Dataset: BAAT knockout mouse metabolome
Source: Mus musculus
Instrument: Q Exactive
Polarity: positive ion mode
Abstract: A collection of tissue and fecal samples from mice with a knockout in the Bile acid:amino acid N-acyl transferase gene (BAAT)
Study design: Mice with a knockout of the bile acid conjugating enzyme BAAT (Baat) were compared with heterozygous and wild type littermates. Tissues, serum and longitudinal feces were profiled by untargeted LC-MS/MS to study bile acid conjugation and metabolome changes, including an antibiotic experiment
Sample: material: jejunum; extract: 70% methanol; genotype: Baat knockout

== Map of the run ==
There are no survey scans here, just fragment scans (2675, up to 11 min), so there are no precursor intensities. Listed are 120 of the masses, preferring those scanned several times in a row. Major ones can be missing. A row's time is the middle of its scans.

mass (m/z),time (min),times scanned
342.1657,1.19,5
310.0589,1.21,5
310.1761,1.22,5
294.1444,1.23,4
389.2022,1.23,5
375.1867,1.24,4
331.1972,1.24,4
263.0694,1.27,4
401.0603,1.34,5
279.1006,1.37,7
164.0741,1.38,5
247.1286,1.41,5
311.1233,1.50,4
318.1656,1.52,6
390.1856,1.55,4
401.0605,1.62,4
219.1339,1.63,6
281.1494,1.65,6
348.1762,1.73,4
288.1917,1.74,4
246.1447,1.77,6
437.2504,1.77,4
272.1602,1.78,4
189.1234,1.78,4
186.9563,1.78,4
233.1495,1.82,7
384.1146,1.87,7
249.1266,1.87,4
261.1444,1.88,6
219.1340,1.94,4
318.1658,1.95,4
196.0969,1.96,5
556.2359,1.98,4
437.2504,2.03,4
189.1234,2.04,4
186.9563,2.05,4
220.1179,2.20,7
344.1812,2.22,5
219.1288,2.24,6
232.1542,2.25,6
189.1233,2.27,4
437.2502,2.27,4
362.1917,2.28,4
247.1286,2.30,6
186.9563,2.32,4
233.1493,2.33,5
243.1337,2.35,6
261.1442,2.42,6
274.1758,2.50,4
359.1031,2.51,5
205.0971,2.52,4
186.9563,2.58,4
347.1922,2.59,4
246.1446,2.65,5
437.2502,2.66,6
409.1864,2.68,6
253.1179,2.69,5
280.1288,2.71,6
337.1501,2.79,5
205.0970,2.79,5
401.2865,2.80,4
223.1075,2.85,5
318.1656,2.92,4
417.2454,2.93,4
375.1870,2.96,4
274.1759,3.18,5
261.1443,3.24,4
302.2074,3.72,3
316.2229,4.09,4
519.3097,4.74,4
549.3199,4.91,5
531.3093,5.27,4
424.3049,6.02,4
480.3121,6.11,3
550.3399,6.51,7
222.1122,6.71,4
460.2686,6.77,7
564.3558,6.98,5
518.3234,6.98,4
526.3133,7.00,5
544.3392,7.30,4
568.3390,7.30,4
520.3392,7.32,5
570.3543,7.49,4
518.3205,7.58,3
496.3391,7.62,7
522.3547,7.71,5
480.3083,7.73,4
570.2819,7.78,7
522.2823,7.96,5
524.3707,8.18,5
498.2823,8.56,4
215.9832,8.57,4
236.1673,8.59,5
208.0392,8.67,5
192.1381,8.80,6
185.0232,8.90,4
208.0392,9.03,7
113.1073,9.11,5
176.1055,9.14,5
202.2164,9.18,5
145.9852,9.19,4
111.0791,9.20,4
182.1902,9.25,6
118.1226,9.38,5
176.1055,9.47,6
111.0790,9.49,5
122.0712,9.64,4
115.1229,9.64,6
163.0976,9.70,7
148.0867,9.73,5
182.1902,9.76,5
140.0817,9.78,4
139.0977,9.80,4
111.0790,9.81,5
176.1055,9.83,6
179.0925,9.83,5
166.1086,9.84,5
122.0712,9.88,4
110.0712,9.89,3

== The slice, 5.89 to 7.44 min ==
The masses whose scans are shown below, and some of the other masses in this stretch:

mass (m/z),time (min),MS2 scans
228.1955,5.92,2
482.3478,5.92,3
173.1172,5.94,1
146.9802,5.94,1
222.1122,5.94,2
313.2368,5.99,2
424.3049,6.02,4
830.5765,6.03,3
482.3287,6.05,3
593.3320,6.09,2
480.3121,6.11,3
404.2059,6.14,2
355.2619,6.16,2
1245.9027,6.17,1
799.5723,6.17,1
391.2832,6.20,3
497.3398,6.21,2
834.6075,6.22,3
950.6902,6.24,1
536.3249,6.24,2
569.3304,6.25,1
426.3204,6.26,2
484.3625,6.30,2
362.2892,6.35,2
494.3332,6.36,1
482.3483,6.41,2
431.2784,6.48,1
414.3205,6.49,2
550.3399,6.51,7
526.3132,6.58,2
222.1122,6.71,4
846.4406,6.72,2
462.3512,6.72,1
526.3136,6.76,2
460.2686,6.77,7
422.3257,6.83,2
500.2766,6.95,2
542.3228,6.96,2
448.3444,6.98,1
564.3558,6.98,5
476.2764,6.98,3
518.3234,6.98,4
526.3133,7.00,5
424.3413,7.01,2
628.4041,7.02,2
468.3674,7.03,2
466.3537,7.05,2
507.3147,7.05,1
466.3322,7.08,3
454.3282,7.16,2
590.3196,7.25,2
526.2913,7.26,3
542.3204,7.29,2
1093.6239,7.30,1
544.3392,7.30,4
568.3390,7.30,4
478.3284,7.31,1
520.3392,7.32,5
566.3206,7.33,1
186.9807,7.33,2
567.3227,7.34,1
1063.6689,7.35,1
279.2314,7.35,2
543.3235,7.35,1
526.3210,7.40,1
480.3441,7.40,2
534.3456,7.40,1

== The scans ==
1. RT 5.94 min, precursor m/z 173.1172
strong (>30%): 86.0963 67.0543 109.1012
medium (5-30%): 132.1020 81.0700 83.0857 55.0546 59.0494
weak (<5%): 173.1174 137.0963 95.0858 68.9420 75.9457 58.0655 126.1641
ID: Mass differences fit CH2O2 + H2O to 109.1012. Low-mass fragments fit 132.1020 C6H14NO2+, 109.1012 C8H13+, 83.0857 C6H11+, 81.0700 C6H9+, 67.0543 C5H7+, 59.0494 C3H7O+, 55.0546 C4H7+. No confident formula. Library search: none.

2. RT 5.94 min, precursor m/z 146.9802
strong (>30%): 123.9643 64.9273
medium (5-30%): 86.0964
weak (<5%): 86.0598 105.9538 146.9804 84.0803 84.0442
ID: Reads as inorganic or metal-containing ion. Estimated probability 0.80.

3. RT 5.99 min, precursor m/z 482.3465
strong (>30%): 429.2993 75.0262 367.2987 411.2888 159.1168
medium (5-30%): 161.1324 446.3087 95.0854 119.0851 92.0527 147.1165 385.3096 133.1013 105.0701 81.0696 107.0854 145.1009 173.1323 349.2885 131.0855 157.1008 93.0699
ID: Likely formula C27H44O6 ([M+NH4]+, ion C27H48NO6+). This scan alone may not settle the call. Estimated probability 0.92.
Structure candidates for C27H44O6 [M+NH4]+, most likely first:
CC(C(=O)O)C(=O)CCC(C)C1CCC2C3C(O)CC4CC(O)CCC4(C)C3CC(O)C12C (in silico) (0.11)
CC(CC=CC(CO)C(=O)O)C1CCC2C3C(O)CC4CC(O)CCC4(C)C3CC(O)C12C (0.05)
CC(=CCCC(C)C1CCC2C3C(O)C(O)C4CC(O)CCC4(C)C3CC(O)C12C)C(=O)O (0.03)
not listed (0.81)
Fragment ions:
m/z 81.0696 C6H9+
m/z 93.0699 C7H9+
m/z 95.0854 C7H11+
m/z 105.0701 C8H9+
m/z 107.0854 C8H11+
m/z 119.0851 C9H11+
m/z 131.0855 C10H11+
m/z 133.1013 C10H13+
m/z 145.1009 C11H13+
m/z 147.1165 C11H15+
m/z 157.1008 C12H13+
m/z 159.1168 C12H15+
m/z 161.1324 C12H17+
m/z 173.1323 C13H17+
m/z 349.2885 C26H37+
m/z 367.2987 C26H39O+
m/z 385.3096 C26H41O2+
m/z 411.2888 C27H39O3+
m/z 429.2993 C27H41O4+ loss of 2 H2O + NH3

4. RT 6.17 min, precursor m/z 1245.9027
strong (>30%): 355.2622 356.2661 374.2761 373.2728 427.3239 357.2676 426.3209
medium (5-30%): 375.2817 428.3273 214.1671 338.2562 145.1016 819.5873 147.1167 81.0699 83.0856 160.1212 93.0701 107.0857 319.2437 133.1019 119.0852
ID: Low-mass fragments fit 147.1167 C11H15+, 145.1016 C11H13+, 119.0852 C9H11+, 107.0857 C8H11+, 93.0701 C7H9+, 83.0856 C6H11+, 81.0699 C6H9+. No confident formula. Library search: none.

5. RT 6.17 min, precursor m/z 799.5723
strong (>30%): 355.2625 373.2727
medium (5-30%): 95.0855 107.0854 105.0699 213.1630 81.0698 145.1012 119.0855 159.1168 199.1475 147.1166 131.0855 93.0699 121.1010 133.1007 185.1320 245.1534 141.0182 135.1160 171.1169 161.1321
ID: Tentative composition C48H79O9+. This ion alone may not settle the call. Estimated probability 0.86.
Fragment ions:
m/z 81.0698 C6H9+
m/z 93.0699 C7H9+
m/z 95.0855 C7H11+
m/z 105.0699 C8H9+
m/z 107.0854 C8H11+
m/z 119.0855 C9H11+
m/z 121.1010 C9H13+
m/z 131.0855 C10H11+
m/z 133.1007 C10H13+
m/z 135.1160 C10H15+
m/z 141.0182 C6H5O4+
m/z 145.1012 C11H13+
m/z 147.1166 C11H15+
m/z 159.1168 C12H15+
m/z 161.1321 C12H17+
m/z 171.1169 C13H15+
m/z 185.1320 C14H17+
m/z 199.1475 C15H19+
m/z 213.1630 C16H21+
m/z 245.1534 C16H21O2+
m/z 355.2625 C24H35O2+
m/z 373.2727 C24H37O3+

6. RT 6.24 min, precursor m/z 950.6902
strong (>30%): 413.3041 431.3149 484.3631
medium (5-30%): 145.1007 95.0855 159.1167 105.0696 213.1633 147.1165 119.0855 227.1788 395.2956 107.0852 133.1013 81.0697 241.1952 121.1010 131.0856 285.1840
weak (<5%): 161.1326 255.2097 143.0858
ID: [2M+NH4]+ of C27H46O6; a weak lead is CC(CCCC(CO)C(=O)O)C1CCC2C3C(O)CC4CC(O)CCC4(C)C3CC(O)C12C or something close to it. This ion alone may not settle the call. Estimated probability 0.69.
Fragment ions:
m/z 81.0697 C6H9+
m/z 95.0855 C7H11+
m/z 105.0696 C8H9+
m/z 107.0852 C8H11+
m/z 119.0855 C9H11+
m/z 121.1010 C9H13+
m/z 131.0856 C10H11+
m/z 133.1013 C10H13+
m/z 143.0858 C11H11+
m/z 145.1007 C11H13+
m/z 147.1165 C11H15+
m/z 159.1167 C12H15+
m/z 161.1326 C12H17+
m/z 213.1633 C16H21+
m/z 227.1788 C17H23+
m/z 241.1952 C18H25+
m/z 255.2097 C19H27+
m/z 285.1840 C19H25O2+
m/z 395.2956 C27H39O2+
m/z 413.3041 C27H41O3+
m/z 431.3149 C27H43O4+
m/z 484.3631 C27H50NO6+

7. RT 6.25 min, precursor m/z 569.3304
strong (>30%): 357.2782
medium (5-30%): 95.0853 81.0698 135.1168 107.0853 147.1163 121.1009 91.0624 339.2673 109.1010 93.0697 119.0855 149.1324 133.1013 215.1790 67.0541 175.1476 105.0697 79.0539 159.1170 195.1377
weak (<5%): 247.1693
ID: [M+H]+ of C30H48O10; probably CC(CCC(=O)O)C1CCC2C3C(O)CC4CC(OC5OC(C(=O)O)C(O)C(O)C5O)CCC4(C)C3CCC12C or a near isomer. Estimated probability 0.82.
Fragment ions:
m/z 67.0541 C5H7+
m/z 79.0539 C6H7+
m/z 81.0698 C6H9+
m/z 93.0697 C7H9+
m/z 95.0853 C7H11+
m/z 105.0697 C8H9+
m/z 107.0853 C8H11+
m/z 109.1010 C8H13+
m/z 119.0855 C9H11+
m/z 121.1009 C9H13+
m/z 133.1013 C10H13+
m/z 135.1168 C10H15+
m/z 147.1163 C11H15+
m/z 149.1324 C11H17+
m/z 159.1170 C12H15+
m/z 175.1476 C13H19+
m/z 195.1377 C12H19O2+
m/z 215.1790 C16H23+
m/z 247.1693 C16H23O2+
m/z 339.2673 C24H35O+
m/z 357.2782 C24H37O2+

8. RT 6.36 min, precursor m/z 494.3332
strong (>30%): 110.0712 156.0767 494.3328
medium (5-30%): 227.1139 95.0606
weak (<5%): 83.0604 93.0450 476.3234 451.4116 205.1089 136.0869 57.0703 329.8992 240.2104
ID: [M+H]+ of C25H43N5O5; a weak lead is CCCCCCCCCCCCCC(=O)NCC(=O)NC(C)C(=O)NC(Cc1cnc[nH]1)C(=O)O or something close to it. Estimated probability 0.64. Class: Polypeptides.
Fragment ions:
m/z 83.0604 C4H7N2+
m/z 95.0606 C5H7N2+
m/z 110.0712 C5H8N3+
m/z 156.0767 C6H10N3O2+
m/z 227.1139 C9H15N4O3+
m/z 494.3328 precursor

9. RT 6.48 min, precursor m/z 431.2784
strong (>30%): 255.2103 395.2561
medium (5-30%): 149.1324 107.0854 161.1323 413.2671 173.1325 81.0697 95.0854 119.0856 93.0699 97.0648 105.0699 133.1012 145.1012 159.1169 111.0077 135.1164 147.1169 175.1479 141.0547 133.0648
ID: Likely formula C26H38O5 ([M+H]+, ion C26H39O5+). Estimated probability 0.82.
Fragment ions:
m/z 81.0697 C6H9+
m/z 93.0699 C7H9+
m/z 95.0854 C7H11+
m/z 97.0648 C6H9O+
m/z 105.0699 C8H9+
m/z 107.0854 C8H11+
m/z 111.0077 C5H3O3+
m/z 119.0856 C9H11+
m/z 133.0648 C9H9O+
m/z 133.1012 C10H13+
m/z 135.1164 C10H15+
m/z 141.0547 C7H9O3+
m/z 145.1012 C11H13+
m/z 147.1169 C11H15+
m/z 149.1324 C11H17+
m/z 159.1169 C12H15+
m/z 161.1323 C12H17+
m/z 173.1325 C13H17+
m/z 175.1479 C13H19+
m/z 255.2103 C19H27+ loss of C7H12O5
m/z 413.2671 C26H37O4+ loss of H2O

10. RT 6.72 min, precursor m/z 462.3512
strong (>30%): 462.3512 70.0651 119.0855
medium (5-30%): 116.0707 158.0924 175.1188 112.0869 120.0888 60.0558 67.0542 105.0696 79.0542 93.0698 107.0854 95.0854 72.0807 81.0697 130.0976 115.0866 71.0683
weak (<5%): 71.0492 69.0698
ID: Tentatively the lipid FA 20:4 amide of arginine (C26H44N4O3, [M+H]+). The selected precursor is its M+1 isotope peak. Estimated probability 0.65.

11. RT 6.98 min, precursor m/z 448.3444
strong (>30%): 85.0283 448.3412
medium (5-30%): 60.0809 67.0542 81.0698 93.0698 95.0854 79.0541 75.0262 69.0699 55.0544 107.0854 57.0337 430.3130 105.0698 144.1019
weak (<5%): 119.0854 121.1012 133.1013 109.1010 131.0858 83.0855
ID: Low-mass fragments fit 144.1019 C7H14NO2+, 107.0854 C8H11+, 105.0698 C8H9+, 95.0854 C7H11+, 93.0698 C7H9+, 85.0283 C4H5O2+, 81.0698 C6H9+, 79.0541 C6H7+, 69.0699 C5H9+, 67.0542 C5H7+, 60.0809 C3H10N+, 57.0337 C3H5O+, 55.0544 C4H7+. Possible markers: 85.0283 (the acylcarnitine marker). Formula candidates: C24H50NO4S+ 0.49. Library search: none.

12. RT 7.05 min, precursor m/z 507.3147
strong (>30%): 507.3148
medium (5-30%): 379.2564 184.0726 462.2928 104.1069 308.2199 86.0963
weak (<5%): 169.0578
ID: Mass differences fit CH3NO to 462.2928. Low-mass fragments fit 104.1069 C5H14NO+, 86.0963 C5H12N+. Possible markers: 104.1069 (choline). No confident formula. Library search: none.

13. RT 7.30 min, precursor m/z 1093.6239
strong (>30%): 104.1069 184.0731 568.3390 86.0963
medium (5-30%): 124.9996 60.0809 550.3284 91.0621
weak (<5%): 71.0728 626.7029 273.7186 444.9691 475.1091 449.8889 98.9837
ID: Low-mass fragments fit 104.1069 C5H14NO+, 86.0963 C5H12N+, 60.0809 C3H10N+. Possible markers: 104.1069 (choline). No confident formula. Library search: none.

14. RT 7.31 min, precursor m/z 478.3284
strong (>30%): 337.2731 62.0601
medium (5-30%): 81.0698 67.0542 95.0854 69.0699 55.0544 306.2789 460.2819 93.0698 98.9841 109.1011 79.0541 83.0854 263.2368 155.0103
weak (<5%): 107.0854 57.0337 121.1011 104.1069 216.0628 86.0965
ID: Probably LPC 16:0, C24H50NO7P, as [M+H-H2O]+. This scan alone may not settle the call. Estimated probability 0.75.
Fragment ions:
m/z 55.0544 C4H7+
m/z 57.0337 C3H5O+
m/z 62.0601 C2H8NO+
m/z 67.0542 C5H7+
m/z 69.0699 C5H9+
m/z 79.0541 C6H7+
m/z 81.0698 C6H9+
m/z 83.0854 C6H11+
m/z 93.0698 C7H9+
m/z 95.0854 C7H11+
m/z 98.9841 H4O4P+
m/z 104.1069 C5H14NO+
m/z 107.0854 C8H11+
m/z 109.1011 C8H13+
m/z 121.1011 C9H13+
m/z 155.0103 C3H8O5P+
m/z 216.0628 C5H15NO6P+
m/z 263.2368 C18H31O+
m/z 306.2789 C20H36NO+
m/z 337.2731 C21H37O3+

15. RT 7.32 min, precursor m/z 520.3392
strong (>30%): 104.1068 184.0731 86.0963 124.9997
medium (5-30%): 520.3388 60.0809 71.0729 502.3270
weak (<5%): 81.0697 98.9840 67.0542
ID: Fragments are those of a lysophosphatidylcholine. Mass fits LPC 18:2, C26H50NO7P, as [M+H]+.
Fragment ions:
m/z 60.0809 C3H10N+
m/z 86.0963 C5H12N+
m/z 104.1068 C5H14NO+
m/z 124.9997 C2H6O4P+
m/z 184.0731 C5H15NO4P+
m/z 502.3270 C26H49NO6P+ loss of H2O
m/z 520.3388 precursor

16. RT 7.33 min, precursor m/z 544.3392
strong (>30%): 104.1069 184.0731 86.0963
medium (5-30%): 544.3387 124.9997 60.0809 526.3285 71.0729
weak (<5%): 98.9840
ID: Lipid: LPC 20:4 (C28H50NO7P, [M+H]+). Double-bond position and branching are not determined.
Fragment ions:
m/z 60.0809 C3H10N+
m/z 86.0963 C5H12N+
m/z 104.1069 C5H14NO+
m/z 124.9997 C2H6O4P+
m/z 184.0731 C5H15NO4P+
m/z 526.3285 C28H49NO6P+ loss of H2O
m/z 544.3387 precursor

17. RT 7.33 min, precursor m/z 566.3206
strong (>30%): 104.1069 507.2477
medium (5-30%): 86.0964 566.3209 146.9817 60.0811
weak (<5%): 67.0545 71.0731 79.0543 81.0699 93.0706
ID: Elutes with scan 16, and the two masses fit one molecule, C28H50NO7P, as [M+H]+ there and [M+Na]+ here. Tentatively the lipid LPC 20:4 (C28H50NO7P, [M+Na]+). Estimated probability 0.55.
Fragment ions:
m/z 60.0811 C3H10N+
m/z 67.0545 C5H7+
m/z 86.0964 C5H12N+
m/z 104.1069 C5H14NO+
m/z 146.9817 C2H5NaO4P+
m/z 507.2477 C25H41NaO7P+ loss of C3H9N
m/z 566.3209 precursor

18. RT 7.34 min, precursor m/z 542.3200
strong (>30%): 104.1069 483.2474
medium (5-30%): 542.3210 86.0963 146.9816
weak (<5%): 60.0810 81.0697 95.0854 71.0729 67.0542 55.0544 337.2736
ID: Elutes with scan 15, and the two masses fit one molecule, C26H50NO7P, as [M+H]+ there and [M+Na]+ here. That would make the ion C26H50NNaO7P+.
Fragment ions:
m/z 86.0963 C5H12N+
m/z 104.1069 C5H14NO+
m/z 146.9816 C2H5NaO4P+
m/z 483.2474 C23H41NaO7P+ loss of C3H9N
m/z 542.3210 precursor

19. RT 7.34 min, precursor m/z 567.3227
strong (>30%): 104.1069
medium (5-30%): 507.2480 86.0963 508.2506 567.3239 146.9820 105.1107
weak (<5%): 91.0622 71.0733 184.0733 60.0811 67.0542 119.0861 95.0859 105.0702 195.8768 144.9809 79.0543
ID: Mass differences fit C3H9N to 508.2506. Low-mass fragments fit 104.1069 C5H14NO+, 86.0963 C5H12N+. Possible markers: 104.1069 (choline). No confident formula. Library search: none.

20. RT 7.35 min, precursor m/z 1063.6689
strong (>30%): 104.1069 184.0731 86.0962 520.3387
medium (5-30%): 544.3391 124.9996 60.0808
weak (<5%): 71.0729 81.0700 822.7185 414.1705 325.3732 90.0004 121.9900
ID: Tentatively the lipid LPC 19:3 (C27H50NO7P, [2M+H]+). This ion alone may not settle the call. Estimated probability 0.64.
Fragment ions:
m/z 60.0808 C3H10N+
m/z 86.0962 C5H12N+
m/z 104.1069 C5H14NO+
m/z 124.9996 C2H6O4P+
m/z 184.0731 C5H15NO4P+

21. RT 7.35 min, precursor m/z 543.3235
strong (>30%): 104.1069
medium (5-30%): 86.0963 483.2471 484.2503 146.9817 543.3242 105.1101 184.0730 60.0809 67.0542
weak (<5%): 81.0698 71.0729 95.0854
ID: Probably LPC 18:2, C26H50NO7P, as [M+Na]+. The selected precursor is its M+1 isotope peak. Estimated probability 0.74.

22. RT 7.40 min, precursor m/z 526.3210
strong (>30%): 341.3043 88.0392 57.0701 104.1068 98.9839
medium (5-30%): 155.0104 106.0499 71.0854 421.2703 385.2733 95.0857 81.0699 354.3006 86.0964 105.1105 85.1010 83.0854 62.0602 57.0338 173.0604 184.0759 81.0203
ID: Low-mass fragments fit 106.0499 C3H8NO3+, 104.1068 C5H14NO+, 95.0857 C7H11+, 88.0392 C3H6NO2+, 86.0964 C5H12N+, 85.1010 C6H13+, 83.0854 C6H11+, 81.0699 C6H9+, 71.0854 C5H11+, 62.0602 C2H8NO+, 57.0701 C4H9+, 57.0338 C3H5O+. Possible markers: 104.1068 (choline). No confident formula. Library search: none.

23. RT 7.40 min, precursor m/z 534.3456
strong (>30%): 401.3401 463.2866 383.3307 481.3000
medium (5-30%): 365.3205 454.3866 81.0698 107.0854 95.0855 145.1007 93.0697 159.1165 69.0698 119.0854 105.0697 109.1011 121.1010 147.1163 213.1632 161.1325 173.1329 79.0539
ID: Likely formula C27H48O7S ([M+NH4]+, ion C27H52NO7S+). Estimated probability 0.98.
Structure candidates for C27H48O7S [M+NH4]+, most likely first:
CC(CCCC(C)C1CCC2C3C(O)CC4CC(O)CCC4(C)C3CC(O)C12C)COS(=O)(=O)O (in silico) (0.13)
not listed (0.87)
Fragment ions:
m/z 69.0698 C5H9+
m/z 79.0539 C6H7+
m/z 81.0698 C6H9+
m/z 93.0697 C7H9+
m/z 95.0855 C7H11+
m/z 105.0697 C8H9+
m/z 107.0854 C8H11+
m/z 109.1011 C8H13+
m/z 119.0854 C9H11+
m/z 121.1010 C9H13+
m/z 145.1007 C11H13+
m/z 147.1163 C11H15+
m/z 159.1165 C12H15+
m/z 161.1325 C12H17+
m/z 173.1329 C13H17+
m/z 213.1632 C16H21+
m/z 463.2866 C27H43O4S+

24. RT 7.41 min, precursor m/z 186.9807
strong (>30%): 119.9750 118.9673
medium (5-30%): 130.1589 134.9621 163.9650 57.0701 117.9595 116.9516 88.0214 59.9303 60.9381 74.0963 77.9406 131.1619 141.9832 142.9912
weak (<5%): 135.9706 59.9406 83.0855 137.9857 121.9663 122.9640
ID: Reads as inorganic or metal-containing ion. Estimated probability 0.80.

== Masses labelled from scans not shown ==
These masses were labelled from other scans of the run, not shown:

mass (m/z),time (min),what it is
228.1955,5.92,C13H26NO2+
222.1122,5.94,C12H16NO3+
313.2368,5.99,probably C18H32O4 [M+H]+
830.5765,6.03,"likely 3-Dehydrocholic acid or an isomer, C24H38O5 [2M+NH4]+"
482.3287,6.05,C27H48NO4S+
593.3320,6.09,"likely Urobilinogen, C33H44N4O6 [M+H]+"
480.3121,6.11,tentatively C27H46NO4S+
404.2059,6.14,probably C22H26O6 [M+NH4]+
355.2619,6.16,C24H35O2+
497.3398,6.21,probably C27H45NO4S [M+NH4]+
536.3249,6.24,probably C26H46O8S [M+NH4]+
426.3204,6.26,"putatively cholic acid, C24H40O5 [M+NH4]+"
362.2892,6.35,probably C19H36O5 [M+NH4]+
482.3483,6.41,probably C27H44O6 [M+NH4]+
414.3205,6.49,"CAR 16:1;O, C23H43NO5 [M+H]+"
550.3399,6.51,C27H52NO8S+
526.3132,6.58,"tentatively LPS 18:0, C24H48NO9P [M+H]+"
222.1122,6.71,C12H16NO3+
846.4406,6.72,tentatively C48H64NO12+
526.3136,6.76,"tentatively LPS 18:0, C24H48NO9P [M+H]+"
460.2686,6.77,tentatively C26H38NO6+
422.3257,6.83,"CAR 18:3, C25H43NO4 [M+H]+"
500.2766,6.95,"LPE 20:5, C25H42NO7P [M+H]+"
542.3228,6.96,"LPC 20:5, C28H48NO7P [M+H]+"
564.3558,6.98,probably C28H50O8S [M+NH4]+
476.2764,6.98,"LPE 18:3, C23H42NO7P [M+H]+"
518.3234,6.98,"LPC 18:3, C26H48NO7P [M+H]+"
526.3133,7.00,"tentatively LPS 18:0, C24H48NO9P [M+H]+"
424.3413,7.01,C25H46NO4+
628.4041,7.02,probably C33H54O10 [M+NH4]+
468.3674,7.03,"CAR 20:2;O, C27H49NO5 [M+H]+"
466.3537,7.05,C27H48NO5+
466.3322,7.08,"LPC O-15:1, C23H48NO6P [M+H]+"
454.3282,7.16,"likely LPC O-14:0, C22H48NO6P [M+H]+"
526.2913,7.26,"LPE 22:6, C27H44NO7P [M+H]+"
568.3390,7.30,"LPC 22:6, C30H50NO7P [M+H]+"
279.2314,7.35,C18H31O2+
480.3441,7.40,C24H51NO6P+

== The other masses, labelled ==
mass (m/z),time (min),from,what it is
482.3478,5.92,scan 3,probably C27H44O6 [M+NH4]+
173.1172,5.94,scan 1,not assigned
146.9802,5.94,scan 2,probably an inorganic or metal-containing ion
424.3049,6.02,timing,probably [M+NH4]+ of the molecule that gives 830.5765 (likely 3-Dehydrocholic acid or an isomer)
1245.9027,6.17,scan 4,not assigned
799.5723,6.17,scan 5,tentatively C48H79O9+
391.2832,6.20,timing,probably [M+H-H2O]+ of the molecule that gives 426.3204 (putatively cholic acid)
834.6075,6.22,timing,probably [2M+NH4]+ of the molecule that gives 426.3204 (putatively cholic acid)
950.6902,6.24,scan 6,"tentatively CC(CCCC(CO)C(=O)O)C1CCC2C3C(O)CC4CC(O)CCC4(C)C3CC(O)C12C or an isomer, C27H46O6 [2M+NH4]+"
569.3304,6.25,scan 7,"likely CC(CCC(=O)O)C1CCC2C3C(O)CC4CC(OC5OC(C(=O)O)C(O)C(O)C5O)CCC4(C)C3CCC12C or an isomer, C30H48O10 [M+H]+"
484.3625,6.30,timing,probably [M+NH4]+ of the molecule that gives 950.6902 (C27H46O6)
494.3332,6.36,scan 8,"tentatively CCCCCCCCCCCCCC(=O)NCC(=O)NC(C)C(=O)NC(Cc1cnc[nH]1)C(=O)O or an isomer, C25H43N5O5 [M+H]+"
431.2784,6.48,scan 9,probably C26H38O5 [M+H]+
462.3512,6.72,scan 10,perhaps an isotope peak of C26H45N4O3+
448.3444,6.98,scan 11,not assigned
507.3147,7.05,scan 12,not assigned
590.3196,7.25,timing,probably [M+Na]+ of the molecule that gives 568.3390 (LPC 22:6)
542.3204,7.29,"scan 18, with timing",probably [M+Na]+ of the molecule that gives 520.3392 (LPC 18:2)
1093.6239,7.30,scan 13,not assigned
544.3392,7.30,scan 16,"LPC 20:4, C28H50NO7P [M+H]+"
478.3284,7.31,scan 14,"likely LPC 16:0, C24H50NO7P [M+H-H2O]+"
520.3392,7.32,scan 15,"LPC 18:2, C26H50NO7P [M+H]+"
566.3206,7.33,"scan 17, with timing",probably [M+Na]+ of the molecule that gives 544.3392 (LPC 20:4)
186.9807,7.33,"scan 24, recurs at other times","probably an inorganic or metal-containing ion (perhaps background, or a peak's tail)"
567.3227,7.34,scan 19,not assigned
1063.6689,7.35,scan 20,"tentatively LPC 19:3, C27H50NO7P [2M+H]+"
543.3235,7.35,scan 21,perhaps an isotope peak of C26H50NNaO7P+
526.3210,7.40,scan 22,not assigned
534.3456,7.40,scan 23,probably C27H48O7S [M+NH4]+

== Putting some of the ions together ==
- At 6.03 min, 2 masses probably come from one molecule, likely 3-Dehydrocholic acid or an isomer (C24H38O5): 830.5765 [2M+NH4]+ and 424.3049 [M+NH4]+.
- At 6.24 min, 2 masses probably come from one molecule, tentatively CC(CCCC(CO)C(=O)O)C1CCC2C3C(O)CC4CC(O)CCC4(C)C3CC(O)C12C or an isomer (C27H46O6): 950.6902 [2M+NH4]+ and 484.3625 [M+NH4]+.
- At 6.26 min, 3 masses probably come from one molecule, putatively cholic acid (C24H40O5): 426.3204 [M+NH4]+, 391.2832 [M+H-H2O]+ and 834.6075 [2M+NH4]+.
- At 7.30 min, 2 masses probably come from one molecule, LPC 20:4 (C28H50NO7P): 544.3392 [M+H]+ and 566.3206 [M+Na]+.
- At 7.30 min, 2 masses probably come from one molecule, LPC 22:6 (C30H50NO7P): 568.3390 [M+H]+ and 590.3196 [M+Na]+.
- At 7.32 min, 2 masses probably come from one molecule, LPC 18:2 (C26H50NO7P): 520.3392 [M+H]+ and 542.3204 [M+Na]+.